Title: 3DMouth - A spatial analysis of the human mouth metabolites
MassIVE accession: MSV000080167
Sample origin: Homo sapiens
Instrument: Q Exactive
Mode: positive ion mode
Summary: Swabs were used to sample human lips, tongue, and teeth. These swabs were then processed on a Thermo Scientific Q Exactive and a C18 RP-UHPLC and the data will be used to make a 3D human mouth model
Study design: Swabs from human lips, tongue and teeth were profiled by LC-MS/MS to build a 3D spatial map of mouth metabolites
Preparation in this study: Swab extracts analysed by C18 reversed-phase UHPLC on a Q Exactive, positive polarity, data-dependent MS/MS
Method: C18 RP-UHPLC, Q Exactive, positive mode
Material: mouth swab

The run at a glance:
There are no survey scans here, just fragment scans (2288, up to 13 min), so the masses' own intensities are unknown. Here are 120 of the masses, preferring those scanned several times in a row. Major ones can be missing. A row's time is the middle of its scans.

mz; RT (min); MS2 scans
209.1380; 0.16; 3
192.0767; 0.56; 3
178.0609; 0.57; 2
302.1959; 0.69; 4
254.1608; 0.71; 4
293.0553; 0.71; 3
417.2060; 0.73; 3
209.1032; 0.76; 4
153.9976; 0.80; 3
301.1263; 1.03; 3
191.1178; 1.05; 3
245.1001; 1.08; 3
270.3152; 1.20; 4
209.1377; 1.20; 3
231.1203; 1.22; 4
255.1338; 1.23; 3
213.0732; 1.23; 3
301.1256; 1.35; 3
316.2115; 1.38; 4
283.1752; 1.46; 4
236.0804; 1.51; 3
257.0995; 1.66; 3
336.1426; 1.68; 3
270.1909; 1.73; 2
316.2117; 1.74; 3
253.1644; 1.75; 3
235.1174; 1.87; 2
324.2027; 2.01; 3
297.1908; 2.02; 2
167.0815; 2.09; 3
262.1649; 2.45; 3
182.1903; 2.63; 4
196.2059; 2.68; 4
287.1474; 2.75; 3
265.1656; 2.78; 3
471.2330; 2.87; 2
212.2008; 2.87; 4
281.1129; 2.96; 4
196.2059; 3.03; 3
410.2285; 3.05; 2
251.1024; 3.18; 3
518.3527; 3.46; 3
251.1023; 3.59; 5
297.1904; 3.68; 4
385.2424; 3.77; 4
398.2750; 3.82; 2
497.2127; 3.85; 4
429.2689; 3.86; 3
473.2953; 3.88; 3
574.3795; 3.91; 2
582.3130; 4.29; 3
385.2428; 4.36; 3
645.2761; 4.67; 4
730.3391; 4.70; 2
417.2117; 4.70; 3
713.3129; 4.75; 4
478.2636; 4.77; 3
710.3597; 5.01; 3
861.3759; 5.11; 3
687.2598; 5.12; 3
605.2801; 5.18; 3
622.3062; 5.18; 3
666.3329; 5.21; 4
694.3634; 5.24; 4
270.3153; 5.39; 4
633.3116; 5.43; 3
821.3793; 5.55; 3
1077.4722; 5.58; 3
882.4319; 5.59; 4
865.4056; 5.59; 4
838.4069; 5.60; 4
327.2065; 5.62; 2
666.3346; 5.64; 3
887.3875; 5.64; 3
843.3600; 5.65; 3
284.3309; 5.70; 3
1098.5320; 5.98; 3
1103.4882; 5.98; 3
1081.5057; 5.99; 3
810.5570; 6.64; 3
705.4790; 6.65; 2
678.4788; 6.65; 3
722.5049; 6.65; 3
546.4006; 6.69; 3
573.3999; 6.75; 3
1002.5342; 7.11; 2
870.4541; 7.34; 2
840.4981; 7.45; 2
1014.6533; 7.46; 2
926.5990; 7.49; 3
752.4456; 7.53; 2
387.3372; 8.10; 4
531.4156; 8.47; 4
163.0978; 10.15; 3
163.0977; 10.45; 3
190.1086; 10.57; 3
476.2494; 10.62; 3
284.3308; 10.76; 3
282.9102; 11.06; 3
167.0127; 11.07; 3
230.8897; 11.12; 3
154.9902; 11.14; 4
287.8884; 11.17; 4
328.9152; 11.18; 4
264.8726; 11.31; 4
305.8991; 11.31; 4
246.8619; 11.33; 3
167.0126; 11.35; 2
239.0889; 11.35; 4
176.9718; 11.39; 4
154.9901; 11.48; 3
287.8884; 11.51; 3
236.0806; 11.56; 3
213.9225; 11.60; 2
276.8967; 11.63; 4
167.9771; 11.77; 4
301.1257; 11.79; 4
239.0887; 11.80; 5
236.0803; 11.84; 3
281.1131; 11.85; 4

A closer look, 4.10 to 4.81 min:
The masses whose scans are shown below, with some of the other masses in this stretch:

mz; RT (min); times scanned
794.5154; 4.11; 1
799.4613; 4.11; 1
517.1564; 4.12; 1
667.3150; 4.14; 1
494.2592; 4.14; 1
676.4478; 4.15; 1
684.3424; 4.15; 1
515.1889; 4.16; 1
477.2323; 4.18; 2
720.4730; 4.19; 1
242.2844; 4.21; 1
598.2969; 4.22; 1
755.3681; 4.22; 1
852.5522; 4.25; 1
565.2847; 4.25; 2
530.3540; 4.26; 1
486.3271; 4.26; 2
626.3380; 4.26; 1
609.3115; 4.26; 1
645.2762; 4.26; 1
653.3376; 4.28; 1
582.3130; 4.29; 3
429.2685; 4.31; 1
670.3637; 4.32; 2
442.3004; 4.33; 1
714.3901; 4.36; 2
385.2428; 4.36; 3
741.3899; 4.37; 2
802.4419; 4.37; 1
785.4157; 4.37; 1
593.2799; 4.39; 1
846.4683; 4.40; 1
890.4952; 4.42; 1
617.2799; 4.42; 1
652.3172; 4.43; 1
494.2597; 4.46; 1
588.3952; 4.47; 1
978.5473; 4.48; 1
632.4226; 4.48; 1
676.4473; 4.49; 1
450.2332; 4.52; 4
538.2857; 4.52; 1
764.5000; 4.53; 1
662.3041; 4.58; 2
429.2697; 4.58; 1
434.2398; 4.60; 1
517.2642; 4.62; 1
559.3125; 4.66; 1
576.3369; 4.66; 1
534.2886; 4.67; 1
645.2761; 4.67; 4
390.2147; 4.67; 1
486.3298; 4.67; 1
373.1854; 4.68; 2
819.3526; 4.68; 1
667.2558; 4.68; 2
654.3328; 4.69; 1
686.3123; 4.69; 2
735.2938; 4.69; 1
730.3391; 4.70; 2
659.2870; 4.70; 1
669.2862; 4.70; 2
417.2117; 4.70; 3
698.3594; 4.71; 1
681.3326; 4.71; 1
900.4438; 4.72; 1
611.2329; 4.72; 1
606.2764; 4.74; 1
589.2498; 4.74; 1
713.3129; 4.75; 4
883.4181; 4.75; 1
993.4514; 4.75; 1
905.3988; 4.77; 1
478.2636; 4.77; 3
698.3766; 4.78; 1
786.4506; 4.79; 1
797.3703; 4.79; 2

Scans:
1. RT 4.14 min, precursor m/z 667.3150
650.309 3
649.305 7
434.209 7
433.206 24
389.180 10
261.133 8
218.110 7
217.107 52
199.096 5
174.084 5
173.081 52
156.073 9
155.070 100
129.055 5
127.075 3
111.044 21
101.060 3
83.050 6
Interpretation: C30H51O16+; most likely C30H50O16 as [M+H]+. No structure assigned. Likely class: Carboxylic acids and derivatives.
Peaks: m/z 649.305 C30H49O15+ loss of H2O; m/z 433.206 C20H33O10+; m/z 389.180 C18H29O9+; m/z 261.133 C12H21O6+; m/z 217.107 C10H17O5+; m/z 199.096 C10H15O4+; m/z 129.055 C6H9O3+; m/z 111.044 C6H7O2+; m/z 83.050 C5H7O+

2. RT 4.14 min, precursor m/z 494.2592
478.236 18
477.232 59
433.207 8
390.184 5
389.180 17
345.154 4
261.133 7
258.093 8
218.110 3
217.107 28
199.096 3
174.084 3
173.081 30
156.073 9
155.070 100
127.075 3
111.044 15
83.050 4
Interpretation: C22H40NO11+; most likely C22H36O11 as [M+NH4]+. No structure assigned. Likely class: Carboxylic acids and derivatives.
Peaks: m/z 477.232 C22H37O11+ loss of NH3; m/z 433.207 C20H33O10+ loss of C2H7NO; m/z 389.180 C18H29O9+; m/z 261.133 C12H21O6+; m/z 258.093 C18H12NO+; m/z 217.107 C10H17O5+; m/z 111.044 C6H7O2+; m/z 83.050 C5H7O+

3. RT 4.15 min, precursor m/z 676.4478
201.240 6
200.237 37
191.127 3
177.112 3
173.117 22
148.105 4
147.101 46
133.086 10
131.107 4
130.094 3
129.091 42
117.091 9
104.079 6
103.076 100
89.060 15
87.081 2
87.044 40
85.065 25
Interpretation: Composition C31H66NO14+; not identified further.
Peaks: m/z 200.237 C13H30N+; m/z 173.117 C9H17O3+; m/z 147.101 C7H15O3+; m/z 131.107 C7H15O2+; m/z 129.091 C7H13O2+; m/z 117.091 C6H13O2+; m/z 103.076 C5H11O2+; m/z 89.060 C4H9O2+; m/z 87.044 C4H7O2+; m/z 85.065 C5H9O+

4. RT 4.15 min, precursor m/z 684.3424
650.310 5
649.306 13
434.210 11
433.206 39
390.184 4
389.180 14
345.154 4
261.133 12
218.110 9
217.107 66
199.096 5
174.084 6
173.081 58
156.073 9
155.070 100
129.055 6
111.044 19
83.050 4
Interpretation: Elutes with scan 1, and together they fit one molecule, C30H50O16, as [M+H]+ there and [M+NH4]+ here. That would make the ion C30H54NO16+.
Peaks: m/z 649.306 C30H49O15+ loss of H2O + NH3; m/z 433.206 C20H33O10+; m/z 389.180 C18H29O9+; m/z 345.154 C16H25O8+; m/z 261.133 C12H21O6+; m/z 217.107 C10H17O5+; m/z 199.096 C10H15O4+; m/z 129.055 C6H9O3+; m/z 111.044 C6H7O2+; m/z 83.050 C5H7O+

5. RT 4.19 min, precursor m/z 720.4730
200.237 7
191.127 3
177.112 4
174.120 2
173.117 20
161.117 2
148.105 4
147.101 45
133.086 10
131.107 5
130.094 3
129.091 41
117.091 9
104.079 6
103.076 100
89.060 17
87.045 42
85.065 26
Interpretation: C33H70NO15+; most likely C33H66O15 as [M+NH4]+. No structure assigned.
Peaks: m/z 200.237 C13H30N+; m/z 177.112 C8H17O4+; m/z 173.117 C9H17O3+; m/z 147.101 C7H15O3+; m/z 131.107 C7H15O2+; m/z 129.091 C7H13O2+; m/z 117.091 C6H13O2+; m/z 103.076 C5H11O2+; m/z 89.060 C4H9O2+; m/z 87.045 C4H7O2+; m/z 85.065 C5H9O+

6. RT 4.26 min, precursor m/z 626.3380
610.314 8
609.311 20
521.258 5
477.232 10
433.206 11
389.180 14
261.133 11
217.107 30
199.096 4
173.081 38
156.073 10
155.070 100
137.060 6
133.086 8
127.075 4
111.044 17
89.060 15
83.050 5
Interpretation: C28H52NO14+; most likely C28H48O14 as [M+NH4]+. No structure assigned. Likely class: Carboxylic acids and derivatives.
Peaks: m/z 609.311 C28H49O14+ loss of NH3; m/z 521.258 C24H41O12+; m/z 477.232 C22H37O11+; m/z 433.206 C20H33O10+; m/z 389.180 C18H29O9+; m/z 261.133 C12H21O6+; m/z 217.107 C10H17O5+; m/z 137.060 C8H9O2+; m/z 127.075 C7H11O2+; m/z 111.044 C6H7O2+; m/z 89.060 C4H9O2+; m/z 83.050 C5H7O+

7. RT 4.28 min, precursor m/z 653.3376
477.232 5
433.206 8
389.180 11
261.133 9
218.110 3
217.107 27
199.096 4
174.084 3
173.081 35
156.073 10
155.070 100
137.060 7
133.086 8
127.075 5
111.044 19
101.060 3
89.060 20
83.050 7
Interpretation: Composition C30H53O15+; not identified further.
Peaks: m/z 477.232 C22H37O11+; m/z 433.206 C20H33O10+; m/z 389.180 C18H29O9+; m/z 261.133 C12H21O6+; m/z 217.107 C10H17O5+; m/z 199.096 C10H15O4+; m/z 137.060 C8H9O2+; m/z 127.075 C7H11O2+; m/z 111.044 C6H7O2+; m/z 89.060 C4H9O2+; m/z 83.050 C5H7O+

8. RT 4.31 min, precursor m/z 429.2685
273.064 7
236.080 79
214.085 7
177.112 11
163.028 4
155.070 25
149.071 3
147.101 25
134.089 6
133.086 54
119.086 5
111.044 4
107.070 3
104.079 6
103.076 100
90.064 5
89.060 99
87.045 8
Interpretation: C19H41O10+; most likely C19H40O10 as [M+H]+. No structure assigned. Likely class: Organooxygen compounds.
Candidates for C19H40O10 [M+H]+, with the chance of each: nonaethylene glycol monomethyl ether, COCCOCCOCCOCCOCCOCCOCCOCCOCCO 0.23; something else 0.77
Peaks: m/z 177.112 C8H17O4+; m/z 147.101 C7H15O3+; m/z 119.086 C9H11+; m/z 103.076 C5H11O2+; m/z 89.060 C4H9O2+; m/z 87.045 C4H7O2+

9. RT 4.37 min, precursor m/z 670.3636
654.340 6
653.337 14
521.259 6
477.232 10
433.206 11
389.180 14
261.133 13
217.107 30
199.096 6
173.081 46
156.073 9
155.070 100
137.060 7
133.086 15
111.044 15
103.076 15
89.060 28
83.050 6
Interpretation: C30H56NO15+; most likely C30H52O15 as [M+NH4]+. No structure assigned. Likely class: Carboxylic acids and derivatives.
Peaks: m/z 653.337 C30H53O15+ loss of NH3; m/z 521.259 C24H41O12+; m/z 477.232 C22H37O11+; m/z 433.206 C20H33O10+; m/z 389.180 C18H29O9+; m/z 261.133 C12H21O6+; m/z 217.107 C10H17O5+; m/z 199.096 C10H15O4+; m/z 137.060 C8H9O2+; m/z 111.044 C6H7O2+; m/z 103.076 C5H11O2+; m/z 89.060 C4H9O2+; m/z 83.050 C5H7O+

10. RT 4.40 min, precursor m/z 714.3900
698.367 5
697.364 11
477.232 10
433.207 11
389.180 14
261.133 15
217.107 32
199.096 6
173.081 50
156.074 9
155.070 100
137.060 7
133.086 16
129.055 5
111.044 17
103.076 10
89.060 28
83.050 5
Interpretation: C32H60NO16+; most likely C32H56O16 as [M+NH4]+. No structure assigned.
Peaks: m/z 697.364 C32H57O16+ loss of NH3; m/z 477.232 C22H37O11+; m/z 433.207 C20H33O10+; m/z 389.180 C18H29O9+; m/z 261.133 C12H21O6+; m/z 217.107 C10H17O5+; m/z 199.096 C10H15O4+; m/z 137.060 C8H9O2+; m/z 129.055 C6H9O3+; m/z 111.044 C6H7O2+; m/z 103.076 C5H11O2+; m/z 89.060 C4H9O2+; m/z 83.050 C5H7O+

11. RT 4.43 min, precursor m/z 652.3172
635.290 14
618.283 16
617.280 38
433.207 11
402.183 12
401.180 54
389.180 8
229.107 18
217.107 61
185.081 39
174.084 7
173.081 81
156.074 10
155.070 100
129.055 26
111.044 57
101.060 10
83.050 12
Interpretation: C29H50NO15+; most likely C29H46O15 as [M+NH4]+. No structure assigned.
Peaks: m/z 635.290 C29H47O15+ loss of NH3; m/z 617.280 C29H45O14+ loss of H2O + NH3; m/z 433.207 C20H33O10+; m/z 401.180 C19H29O9+; m/z 389.180 C18H29O9+; m/z 229.107 C11H17O5+; m/z 217.107 C10H17O5+; m/z 185.081 C9H13O4+; m/z 129.055 C6H9O3+; m/z 111.044 C6H7O2+; m/z 101.060 C5H9O2+; m/z 83.050 C5H7O+

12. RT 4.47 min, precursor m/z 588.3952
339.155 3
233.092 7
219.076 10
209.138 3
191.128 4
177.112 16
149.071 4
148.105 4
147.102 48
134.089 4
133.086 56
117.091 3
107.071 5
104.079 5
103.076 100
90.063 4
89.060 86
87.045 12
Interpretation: C27H58NO12+; most likely C27H54O12 as [M+NH4]+. No structure assigned.
Peaks: m/z 191.128 C9H19O4+; m/z 177.112 C8H17O4+; m/z 147.102 C7H15O3+; m/z 107.071 C4H11O3+; m/z 103.076 C5H11O2+; m/z 89.060 C4H9O2+; m/z 87.045 C4H7O2+

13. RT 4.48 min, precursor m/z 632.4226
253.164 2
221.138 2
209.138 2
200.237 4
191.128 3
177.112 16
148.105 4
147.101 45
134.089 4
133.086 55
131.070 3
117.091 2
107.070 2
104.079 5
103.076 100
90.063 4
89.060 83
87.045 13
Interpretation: Composition C29H62NO13+; not identified further.
Peaks: m/z 200.237 C13H30N+; m/z 177.112 C8H17O4+; m/z 147.101 C7H15O3+; m/z 103.076 C5H11O2+; m/z 89.060 C4H9O2+; m/z 87.045 C4H7O2+

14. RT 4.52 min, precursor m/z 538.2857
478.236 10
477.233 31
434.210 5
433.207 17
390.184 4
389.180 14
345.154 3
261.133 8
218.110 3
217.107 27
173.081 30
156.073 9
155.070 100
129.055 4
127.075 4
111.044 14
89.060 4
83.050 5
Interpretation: C24H44NO12+; most likely C24H40O12 as [M+NH4]+. No structure assigned. Likely class: Carboxylic acids and derivatives.
Peaks: m/z 477.233 C22H37O11+ loss of C2H7NO; m/z 433.207 C20H33O10+; m/z 389.180 C18H29O9+; m/z 261.133 C12H21O6+; m/z 217.107 C10H17O5+; m/z 111.044 C6H7O2+; m/z 83.050 C5H7O+

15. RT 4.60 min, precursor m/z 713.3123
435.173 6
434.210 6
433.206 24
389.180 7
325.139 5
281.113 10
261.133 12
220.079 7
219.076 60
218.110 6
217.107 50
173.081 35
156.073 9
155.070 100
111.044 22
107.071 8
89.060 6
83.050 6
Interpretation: Low-mass fragments fit 107.071 C4H11O3+, 89.060 C4H9O2+.

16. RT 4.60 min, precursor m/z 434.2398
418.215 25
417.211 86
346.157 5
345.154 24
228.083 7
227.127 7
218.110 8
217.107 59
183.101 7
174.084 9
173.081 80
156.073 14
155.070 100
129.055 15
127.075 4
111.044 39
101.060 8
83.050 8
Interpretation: C20H36NO9+; most likely C20H32O9 as [M+NH4]+. No structure assigned.
Candidates for C20H32O9 [M+NH4]+, with the chance of each: O=C1CCCCC(=O)OCCOCCOC(=O)CCCCC(=O)OCCCCO1 (in silico) 0.15; something else 0.85
Peaks: m/z 417.211 C20H33O9+ loss of NH3; m/z 345.154 C16H25O8+ loss of C4H11NO; m/z 228.083 C17H10N+; m/z 227.127 C12H19O4+; m/z 217.107 C10H17O5+; m/z 183.101 C10H15O3+; m/z 129.055 C6H9O3+; m/z 111.044 C6H7O2+; m/z 101.060 C5H9O2+; m/z 83.050 C5H7O+

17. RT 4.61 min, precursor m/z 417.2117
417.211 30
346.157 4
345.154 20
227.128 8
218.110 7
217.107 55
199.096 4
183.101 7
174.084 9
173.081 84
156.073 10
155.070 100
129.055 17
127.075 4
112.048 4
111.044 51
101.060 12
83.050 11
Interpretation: C20H33O9+; most likely C20H32O9 as [M+H]+. No structure assigned.
Candidates for C20H32O9 [M+H]+, with the chance of each: O=C1CCCCC(=O)OCCOCCOC(=O)CCCCC(=O)OCCCCO1 (in silico) 0.12; CC1CCOC(=O)CCCCC(=O)OCCOCCOC(=O)CCCCC(=O)O1 (in silico) 0.03; something else 0.85
Peaks: m/z 417.211 C20H33O9+ precursor; m/z 345.154 C16H25O8+ loss of C4H8O; m/z 227.128 C12H19O4+; m/z 217.107 C10H17O5+; m/z 199.096 C10H15O4+; m/z 183.101 C10H15O3+; m/z 129.055 C6H9O3+; m/z 127.075 C7H11O2+; m/z 111.044 C6H7O2+; m/z 101.060 C5H9O2+; m/z 83.050 C5H7O+

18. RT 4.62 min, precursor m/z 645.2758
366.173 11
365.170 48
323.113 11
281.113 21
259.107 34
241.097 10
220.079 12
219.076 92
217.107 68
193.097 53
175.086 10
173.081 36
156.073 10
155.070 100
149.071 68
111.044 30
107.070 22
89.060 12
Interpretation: Low-mass fragments fit 107.070 C4H11O3+, 89.060 C4H9O2+.

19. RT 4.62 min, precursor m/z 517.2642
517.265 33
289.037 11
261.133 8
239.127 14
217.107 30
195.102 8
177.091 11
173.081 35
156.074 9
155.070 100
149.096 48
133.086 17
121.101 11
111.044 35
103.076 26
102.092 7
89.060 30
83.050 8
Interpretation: Ranked ion formulas (unconfirmed): C25H41O11+, score 0.89. The first would be C25H40O11 as [M+H]+. Assuming C25H41O11+: peaks explained: 261.133 C12H21O6+, 239.127 C13H19O4+, 217.107 C10H17O5+, 195.102 C11H15O3+, 177.091 C11H13O2+, 149.096 C10H13O+, 121.101 C9H13+, 111.044 C6H7O2+, 103.076 C5H11O2+, 89.060 C4H9O2+, 83.050 C5H7O+.

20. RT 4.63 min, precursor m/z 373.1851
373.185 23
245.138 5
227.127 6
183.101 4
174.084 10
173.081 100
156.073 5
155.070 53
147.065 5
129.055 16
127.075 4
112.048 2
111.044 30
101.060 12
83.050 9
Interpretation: C18H29O8+; most likely C18H28O8 as [M+H]+. No structure assigned.
Candidates for C18H28O8 [M+H]+, with the chance of each: O=C1CCCCC(=O)OCCOC(=O)CCCCC(=O)OCCCCO1 (in silico) 0.12; O=C1CCCCC(=O)OCCCCOC(=O)CCC(=O)OCCCCO1 (in silico) 0.03; something else 0.85
Peaks: m/z 373.185 C18H29O8+ precursor; m/z 245.138 C12H21O5+; m/z 227.127 C12H19O4+; m/z 147.065 C6H11O4+; m/z 129.055 C6H9O3+; m/z 111.044 C6H7O2+; m/z 101.060 C5H9O2+; m/z 83.050 C5H7O+

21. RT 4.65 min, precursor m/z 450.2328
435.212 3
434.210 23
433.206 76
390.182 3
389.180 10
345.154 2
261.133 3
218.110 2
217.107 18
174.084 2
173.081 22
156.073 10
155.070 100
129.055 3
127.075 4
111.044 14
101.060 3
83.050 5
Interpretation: Likely 1,4,7,14,17,20-hexaoxacyclohexacosane-8,13,21,26-tetrone, O=C1CCCCC(=O)OCCOCCOC(=O)CCCCC(=O)OCCOCCO1 (C20H32O10, [M+NH4]+). Likely class: Carboxylic acids and derivatives.
Candidates for C20H32O10 [M+NH4]+, with the chance of each: 1,4,7,14,17,20-hexaoxacyclohexacosane-8,13,21,26-tetrone, O=C1CCCCC(=O)OCCOCCOC(=O)CCCCC(=O)OCCOCCO1 0.74; something else 0.26
Peaks: m/z 433.206 C20H33O10+ loss of NH3; m/z 389.180 C18H29O9+ loss of C2H7NO; m/z 217.107 C10H17O5+; m/z 111.044 C6H7O2+; m/z 83.050 C5H7O+

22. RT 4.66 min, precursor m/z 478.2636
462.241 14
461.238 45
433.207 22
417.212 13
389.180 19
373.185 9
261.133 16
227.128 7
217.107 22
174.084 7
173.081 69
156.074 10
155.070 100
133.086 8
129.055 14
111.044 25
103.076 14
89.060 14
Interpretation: C22H40NO10+; most likely C22H36O10 as [M+NH4]+. No structure assigned.
Peaks: m/z 461.238 C22H37O10+ loss of NH3; m/z 433.207 C20H33O10+ loss of C2H7N; m/z 417.212 C20H33O9+ loss of C2H7NO; m/z 389.180 C18H29O9+ loss of C4H11NO; m/z 373.185 C18H29O8+; m/z 261.133 C12H21O6+; m/z 227.128 C12H19O4+; m/z 217.107 C10H17O5+; m/z 129.055 C6H9O3+; m/z 111.044 C6H7O2+; m/z 103.076 C5H11O2+; m/z 89.060 C4H9O2+

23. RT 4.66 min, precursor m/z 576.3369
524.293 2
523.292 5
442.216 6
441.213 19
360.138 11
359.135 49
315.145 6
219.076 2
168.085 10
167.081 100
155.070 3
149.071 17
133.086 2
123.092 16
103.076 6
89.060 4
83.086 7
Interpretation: Low-mass fragments fit 123.092 C7H11N2+, 83.086 C6H11+.

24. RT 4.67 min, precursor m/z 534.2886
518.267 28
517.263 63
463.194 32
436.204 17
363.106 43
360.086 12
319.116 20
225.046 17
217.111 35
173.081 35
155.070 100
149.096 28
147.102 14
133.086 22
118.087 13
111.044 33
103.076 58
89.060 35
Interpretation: Precursor ion composition C21H40N7O9+; no structure assigned.
Peaks: m/z 517.263 C21H37N6O9+ loss of NH3; m/z 436.204 C16H30N5O9+ loss of C5H10N2; m/z 363.106 C11H17N5O9+•; m/z 319.116 C12H19N2O8+; m/z 149.096 C10H13O+; m/z 147.102 C7H15O3+; m/z 118.087 C5H12NO2+; m/z 111.044 C6H7O2+; m/z 103.076 C5H11O2+; m/z 89.060 C4H9O2+

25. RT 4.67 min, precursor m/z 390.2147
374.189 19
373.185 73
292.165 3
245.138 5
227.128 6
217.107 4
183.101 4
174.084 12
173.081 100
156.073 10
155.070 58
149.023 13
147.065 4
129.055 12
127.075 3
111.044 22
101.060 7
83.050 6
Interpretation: Elutes with scan 20, and the two masses fit one molecule, C18H28O8, as [M+H]+ there and [M+NH4]+ here. That would make the ion C18H32NO8+.
Candidates for C18H28O8 [M+NH4]+, with the chance of each: O=C1CCCCC(=O)OCCOC(=O)CCCCC(=O)OCCCCO1 (in silico) 0.11; something else 0.89
Peaks: m/z 373.185 C18H29O8+ loss of NH3; m/z 245.138 C12H21O5+; m/z 227.128 C12H19O4+; m/z 149.023 C8H5O3+; m/z 129.055 C6H9O3+; m/z 111.044 C6H7O2+; m/z 101.060 C5H9O2+; m/z 83.050 C5H7O+

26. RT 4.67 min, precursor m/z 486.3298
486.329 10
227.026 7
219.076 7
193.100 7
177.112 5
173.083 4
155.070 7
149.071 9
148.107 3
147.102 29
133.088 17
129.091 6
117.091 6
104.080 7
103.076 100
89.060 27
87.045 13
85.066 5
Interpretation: [M+NH4]+ of C22H44O10; best candidate, uncertain: C=CCOCCOCCOCCOCCOCCOCCOCCOCCOCCOC. Likely class: Organooxygen compounds. This scan alone may not settle the call.
Candidates for C22H44O10 [M+NH4]+, with the chance of each: C=CCOCCOCCOCCOCCOCCOCCOCCOCCOCCOC 0.53; something else 0.47
Peaks: m/z 486.329 C22H48NO10+ precursor; m/z 177.112 C8H17O4+; m/z 147.102 C7H15O3+; m/z 129.091 C7H13O2+; m/z 117.091 C6H13O2+; m/z 103.076 C5H11O2+; m/z 89.060 C4H9O2+; m/z 87.045 C4H7O2+; m/z 85.066 C5H9O+

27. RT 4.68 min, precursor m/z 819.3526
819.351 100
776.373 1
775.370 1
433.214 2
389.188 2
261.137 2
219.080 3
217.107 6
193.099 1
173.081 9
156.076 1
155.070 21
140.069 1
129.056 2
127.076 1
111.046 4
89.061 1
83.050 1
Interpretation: Low-mass fragments fit 127.076 C7H11O2+, 111.046 C6H7O2+, 83.050 C5H7O+.

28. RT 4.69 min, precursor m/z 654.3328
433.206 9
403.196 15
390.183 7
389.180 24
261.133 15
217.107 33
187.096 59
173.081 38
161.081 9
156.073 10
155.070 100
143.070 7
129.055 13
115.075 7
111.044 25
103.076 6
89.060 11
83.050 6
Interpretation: C29H52NO15+; most likely C29H48O15 as [M+NH4]+. No structure assigned. Likely class: Carboxylic acids and derivatives.
Candidates for C29H48O15 [M+NH4]+, with the chance of each: COC(=O)CCCCC(=O)OCCOCCOC(=O)CCCCC(=O)OCCOCCOC(=O)CCCCC(=O)OCCO (in silico) 0.12; something else 0.88
Peaks: m/z 433.206 C20H33O10+; m/z 403.196 C19H31O9+; m/z 389.180 C18H29O9+; m/z 261.133 C12H21O6+; m/z 217.107 C10H17O5+; m/z 187.096 C9H15O4+; m/z 161.081 C7H13O4+; m/z 143.070 C7H11O3+; m/z 129.055 C6H9O3+; m/z 115.075 C6H11O2+; m/z 111.044 C6H7O2+; m/z 103.076 C5H11O2+; m/z 89.060 C4H9O2+; m/z 83.050 C5H7O+

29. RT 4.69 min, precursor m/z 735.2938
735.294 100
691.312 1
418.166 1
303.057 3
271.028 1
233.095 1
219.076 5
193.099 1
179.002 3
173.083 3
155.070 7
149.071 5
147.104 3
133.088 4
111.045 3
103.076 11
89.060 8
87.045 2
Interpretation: Low-mass fragments fit 111.045 C6H7O2+, 89.060 C4H9O2+, 87.045 C4H7O2+. Commonly read as 89.060 (polyethylene glycol unit), though other structures fit.

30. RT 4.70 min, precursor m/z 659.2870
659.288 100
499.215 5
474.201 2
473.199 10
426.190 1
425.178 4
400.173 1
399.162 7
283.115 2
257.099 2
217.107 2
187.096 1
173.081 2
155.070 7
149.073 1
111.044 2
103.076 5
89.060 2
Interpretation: Comes out with scan 28, and the two masses fit one molecule, C29H48O15, as [M+NH4]+ there and [M+Na]+ here. So this ion is probably C29H48NaO15+.
Peaks: m/z 659.288 C29H48NaO15+ precursor; m/z 499.215 C22H36NaO11+; m/z 473.199 C20H34NaO11+; m/z 425.178 C19H30NaO9+; m/z 399.162 C17H28NaO9+; m/z 257.099 C10H18NaO6+; m/z 217.107 C10H17O5+; m/z 111.044 C6H7O2+; m/z 103.076 C5H11O2+; m/z 89.060 C4H9O2+

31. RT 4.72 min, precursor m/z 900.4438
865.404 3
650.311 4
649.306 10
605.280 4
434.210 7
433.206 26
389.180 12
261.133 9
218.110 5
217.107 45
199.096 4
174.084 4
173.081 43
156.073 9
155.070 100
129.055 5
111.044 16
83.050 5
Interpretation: C40H70NO21+; most likely C40H66O21 as [M+NH4]+. No structure assigned.
Peaks: m/z 649.306 C30H49O15+; m/z 433.206 C20H33O10+; m/z 389.180 C18H29O9+; m/z 261.133 C12H21O6+; m/z 217.107 C10H17O5+; m/z 199.096 C10H15O4+; m/z 129.055 C6H9O3+; m/z 111.044 C6H7O2+; m/z 83.050 C5H7O+

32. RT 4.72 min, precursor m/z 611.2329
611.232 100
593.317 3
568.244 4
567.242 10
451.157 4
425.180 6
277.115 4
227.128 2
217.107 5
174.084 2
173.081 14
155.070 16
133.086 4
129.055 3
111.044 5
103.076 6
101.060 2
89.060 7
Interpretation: Low-mass fragments fit 89.060 C4H9O2+. Commonly read as 89.060 (polyethylene glycol unit), though other structures fit.

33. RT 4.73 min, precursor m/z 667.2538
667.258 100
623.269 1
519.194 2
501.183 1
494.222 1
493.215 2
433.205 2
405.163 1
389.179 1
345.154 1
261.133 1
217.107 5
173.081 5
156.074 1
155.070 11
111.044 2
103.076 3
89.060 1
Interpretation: Low-mass fragments fit 89.060 C4H9O2+.

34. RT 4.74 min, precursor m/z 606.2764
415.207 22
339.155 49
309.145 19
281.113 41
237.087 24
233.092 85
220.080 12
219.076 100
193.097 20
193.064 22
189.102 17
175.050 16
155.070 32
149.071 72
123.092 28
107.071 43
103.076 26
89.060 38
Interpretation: Tentative composition C28H40N5O10+.
Peaks: m/z 193.097 C10H13N2O2+; m/z 193.064 C12H7N3+•; m/z 189.102 C11H13N2O+; m/z 175.050 C9H7N2O2+; m/z 149.071 C8H9N2O+; m/z 123.092 C7H11N2+; m/z 107.071 C4H11O3+; m/z 103.076 C5H11O2+; m/z 89.060 C4H9O2+

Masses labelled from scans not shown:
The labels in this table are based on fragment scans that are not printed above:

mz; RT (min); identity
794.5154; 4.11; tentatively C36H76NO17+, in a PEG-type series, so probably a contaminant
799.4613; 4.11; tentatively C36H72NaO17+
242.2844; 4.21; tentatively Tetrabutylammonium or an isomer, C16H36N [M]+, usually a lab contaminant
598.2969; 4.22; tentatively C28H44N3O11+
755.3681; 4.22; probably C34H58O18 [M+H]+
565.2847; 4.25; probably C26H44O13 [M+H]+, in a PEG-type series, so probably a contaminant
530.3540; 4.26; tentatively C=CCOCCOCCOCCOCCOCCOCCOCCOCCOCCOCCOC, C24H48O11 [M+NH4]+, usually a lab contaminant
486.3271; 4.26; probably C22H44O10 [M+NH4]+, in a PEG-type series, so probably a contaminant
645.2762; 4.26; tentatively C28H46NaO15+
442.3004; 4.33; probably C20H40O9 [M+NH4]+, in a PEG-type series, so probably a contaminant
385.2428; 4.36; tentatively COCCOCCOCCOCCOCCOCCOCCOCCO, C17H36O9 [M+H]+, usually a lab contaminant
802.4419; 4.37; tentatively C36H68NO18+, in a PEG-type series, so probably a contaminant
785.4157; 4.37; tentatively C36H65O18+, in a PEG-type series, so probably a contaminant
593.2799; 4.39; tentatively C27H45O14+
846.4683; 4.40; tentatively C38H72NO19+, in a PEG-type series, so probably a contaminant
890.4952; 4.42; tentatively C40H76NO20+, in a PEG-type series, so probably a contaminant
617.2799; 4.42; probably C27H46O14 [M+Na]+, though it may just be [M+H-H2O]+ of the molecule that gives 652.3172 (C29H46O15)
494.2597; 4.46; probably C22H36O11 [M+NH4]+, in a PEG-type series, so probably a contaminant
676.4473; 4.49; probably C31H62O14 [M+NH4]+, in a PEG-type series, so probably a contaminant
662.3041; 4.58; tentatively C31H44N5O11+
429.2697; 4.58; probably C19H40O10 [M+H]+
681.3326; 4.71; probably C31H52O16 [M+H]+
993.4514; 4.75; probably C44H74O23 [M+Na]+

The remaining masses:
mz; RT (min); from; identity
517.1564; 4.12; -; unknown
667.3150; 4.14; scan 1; probably C30H50O16 [M+H]+
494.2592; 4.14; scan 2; probably C22H36O11 [M+NH4]+, in a PEG-type series, so probably a contaminant
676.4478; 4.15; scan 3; C31H66NO14+, in a PEG-type series, so probably a contaminant
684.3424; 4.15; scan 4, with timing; probably [M+NH4]+ of the molecule that gives 667.3150 (C30H50O16)
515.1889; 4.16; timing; probably [M+K]+ of the molecule that gives 494.2592 (C22H36O11), in a PEG-type series, so probably a contaminant
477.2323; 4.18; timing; probably [M+H]+ of the molecule that gives 494.2592 (C22H36O11), in a PEG-type series, so probably a contaminant
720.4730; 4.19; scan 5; probably C33H66O15 [M+NH4]+, in a PEG-type series, so probably a contaminant
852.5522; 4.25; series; probably an ethoxylated polymer, one of a series with steps of C2H4O
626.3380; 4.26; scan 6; probably C28H48O14 [M+NH4]+, in a PEG-type series, so probably a contaminant
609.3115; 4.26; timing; probably [M+H]+ of the molecule that gives 626.3380 (C28H48O14), in a PEG-type series, so probably a contaminant
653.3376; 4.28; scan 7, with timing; probably [M+H]+ of the molecule that gives 670.3637 (C30H52O15), in a PEG-type series, so probably a contaminant
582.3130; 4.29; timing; probably [M+NH4]+ of the molecule that gives 565.2847 (C26H44O13), in a PEG-type series, so probably a contaminant
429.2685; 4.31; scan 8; probably C19H40O10 [M+H]+
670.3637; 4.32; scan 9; probably C30H52O15 [M+NH4]+, in a PEG-type series, so probably a contaminant
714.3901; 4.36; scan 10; probably C32H56O16 [M+NH4]+, in a PEG-type series, so probably a contaminant
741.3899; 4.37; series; probably an ethoxylated polymer, one of a series with steps of C2H4O
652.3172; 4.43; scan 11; probably C29H46O15 [M+NH4]+
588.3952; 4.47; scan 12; probably C27H54O12 [M+NH4]+, in a PEG-type series, so probably a contaminant
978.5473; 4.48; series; probably an ethoxylated polymer, one of a series with steps of C2H4O
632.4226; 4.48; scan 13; C29H62NO13+, in a PEG-type series, so probably a contaminant
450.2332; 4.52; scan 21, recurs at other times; likely 1,4,7,14,17,20-hexaoxacyclohexacosane-8,13,21,26-tetrone, C20H32O10 [M+NH4]+, usually a lab contaminant (perhaps background, or a peak's tail)
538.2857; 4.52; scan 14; probably C24H40O12 [M+NH4]+, in a PEG-type series, so probably a contaminant
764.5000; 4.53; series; probably an ethoxylated polymer, one of a series with steps of C2H4O
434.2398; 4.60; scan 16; probably C20H32O9 [M+NH4]+
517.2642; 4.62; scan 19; unknown
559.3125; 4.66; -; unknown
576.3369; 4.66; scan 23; unknown
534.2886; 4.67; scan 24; C21H40N7O9+
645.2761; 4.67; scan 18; unknown
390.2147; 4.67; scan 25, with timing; probably [M+NH4]+ of the molecule that gives 373.1854 (C18H28O8)
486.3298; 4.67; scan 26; tentatively C=CCOCCOCCOCCOCCOCCOCCOCCOCCOCCOC, C22H44O10 [M+NH4]+, usually a lab contaminant
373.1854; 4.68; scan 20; probably C18H28O8 [M+H]+
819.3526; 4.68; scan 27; unknown
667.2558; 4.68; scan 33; unknown
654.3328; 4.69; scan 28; probably C29H48O15 [M+NH4]+
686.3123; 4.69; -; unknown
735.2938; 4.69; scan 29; unknown
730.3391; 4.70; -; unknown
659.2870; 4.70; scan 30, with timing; probably [M+Na]+ of the molecule that gives 654.3328 (C29H48O15)
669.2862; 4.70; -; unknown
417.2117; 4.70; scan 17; probably C20H32O9 [M+H]+
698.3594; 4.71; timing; probably [M+NH4]+ of the molecule that gives 681.3326 (C31H52O16)
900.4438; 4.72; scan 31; probably C40H66O21 [M+NH4]+
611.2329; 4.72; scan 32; unknown
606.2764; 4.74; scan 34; tentatively C28H40N5O10+
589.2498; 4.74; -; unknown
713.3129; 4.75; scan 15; unknown
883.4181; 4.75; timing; probably [M+H]+ of the molecule that gives 900.4438 (C40H66O21)
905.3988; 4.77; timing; probably [M+Na]+ of the molecule that gives 900.4438 (C40H66O21)
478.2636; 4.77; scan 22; probably C22H36O10 [M+NH4]+
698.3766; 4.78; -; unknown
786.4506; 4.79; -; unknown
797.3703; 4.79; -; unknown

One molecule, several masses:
- At 4.14 min, 2 masses probably come from one molecule, C30H50O16: 667.3150 [M+H]+ and 684.3424 [M+NH4]+.
- At 4.14 min, 3 masses probably come from one molecule, C22H36O11, in a PEG-type series, so probably a contaminant: 494.2592 [M+NH4]+, 477.2323 [M+H]+ and 515.1889 [M+K]+.
- At 4.25 min, 2 masses probably come from one molecule, C26H44O13, in a PEG-type series, so probably a contaminant: 565.2847 [M+H]+ and 582.3130 [M+NH4]+.
- At 4.26 min, 2 masses probably come from one molecule, C28H48O14, in a PEG-type series, so probably a contaminant: 626.3380 [M+NH4]+ and 609.3115 [M+H]+.
- At 4.32 min, 2 masses probably come from one molecule, C30H52O15, in a PEG-type series, so probably a contaminant: 670.3637 [M+NH4]+ and 653.3376 [M+H]+.
- At 4.68 min, 2 masses probably come from one molecule, C18H28O8: 373.1854 [M+H]+ and 390.2147 [M+NH4]+.
- At 4.69 min, 2 masses probably come from one molecule, C29H48O15: 654.3328 [M+NH4]+ and 659.2870 [M+Na]+.
- At 4.71 min, 2 masses probably come from one molecule, C31H52O16: 681.3326 [M+H]+ and 698.3594 [M+NH4]+.
- At 4.72 min, 3 masses probably come from one molecule, C40H66O21: 900.4438 [M+NH4]+, 883.4181 [M+H]+ and 905.3988 [M+Na]+.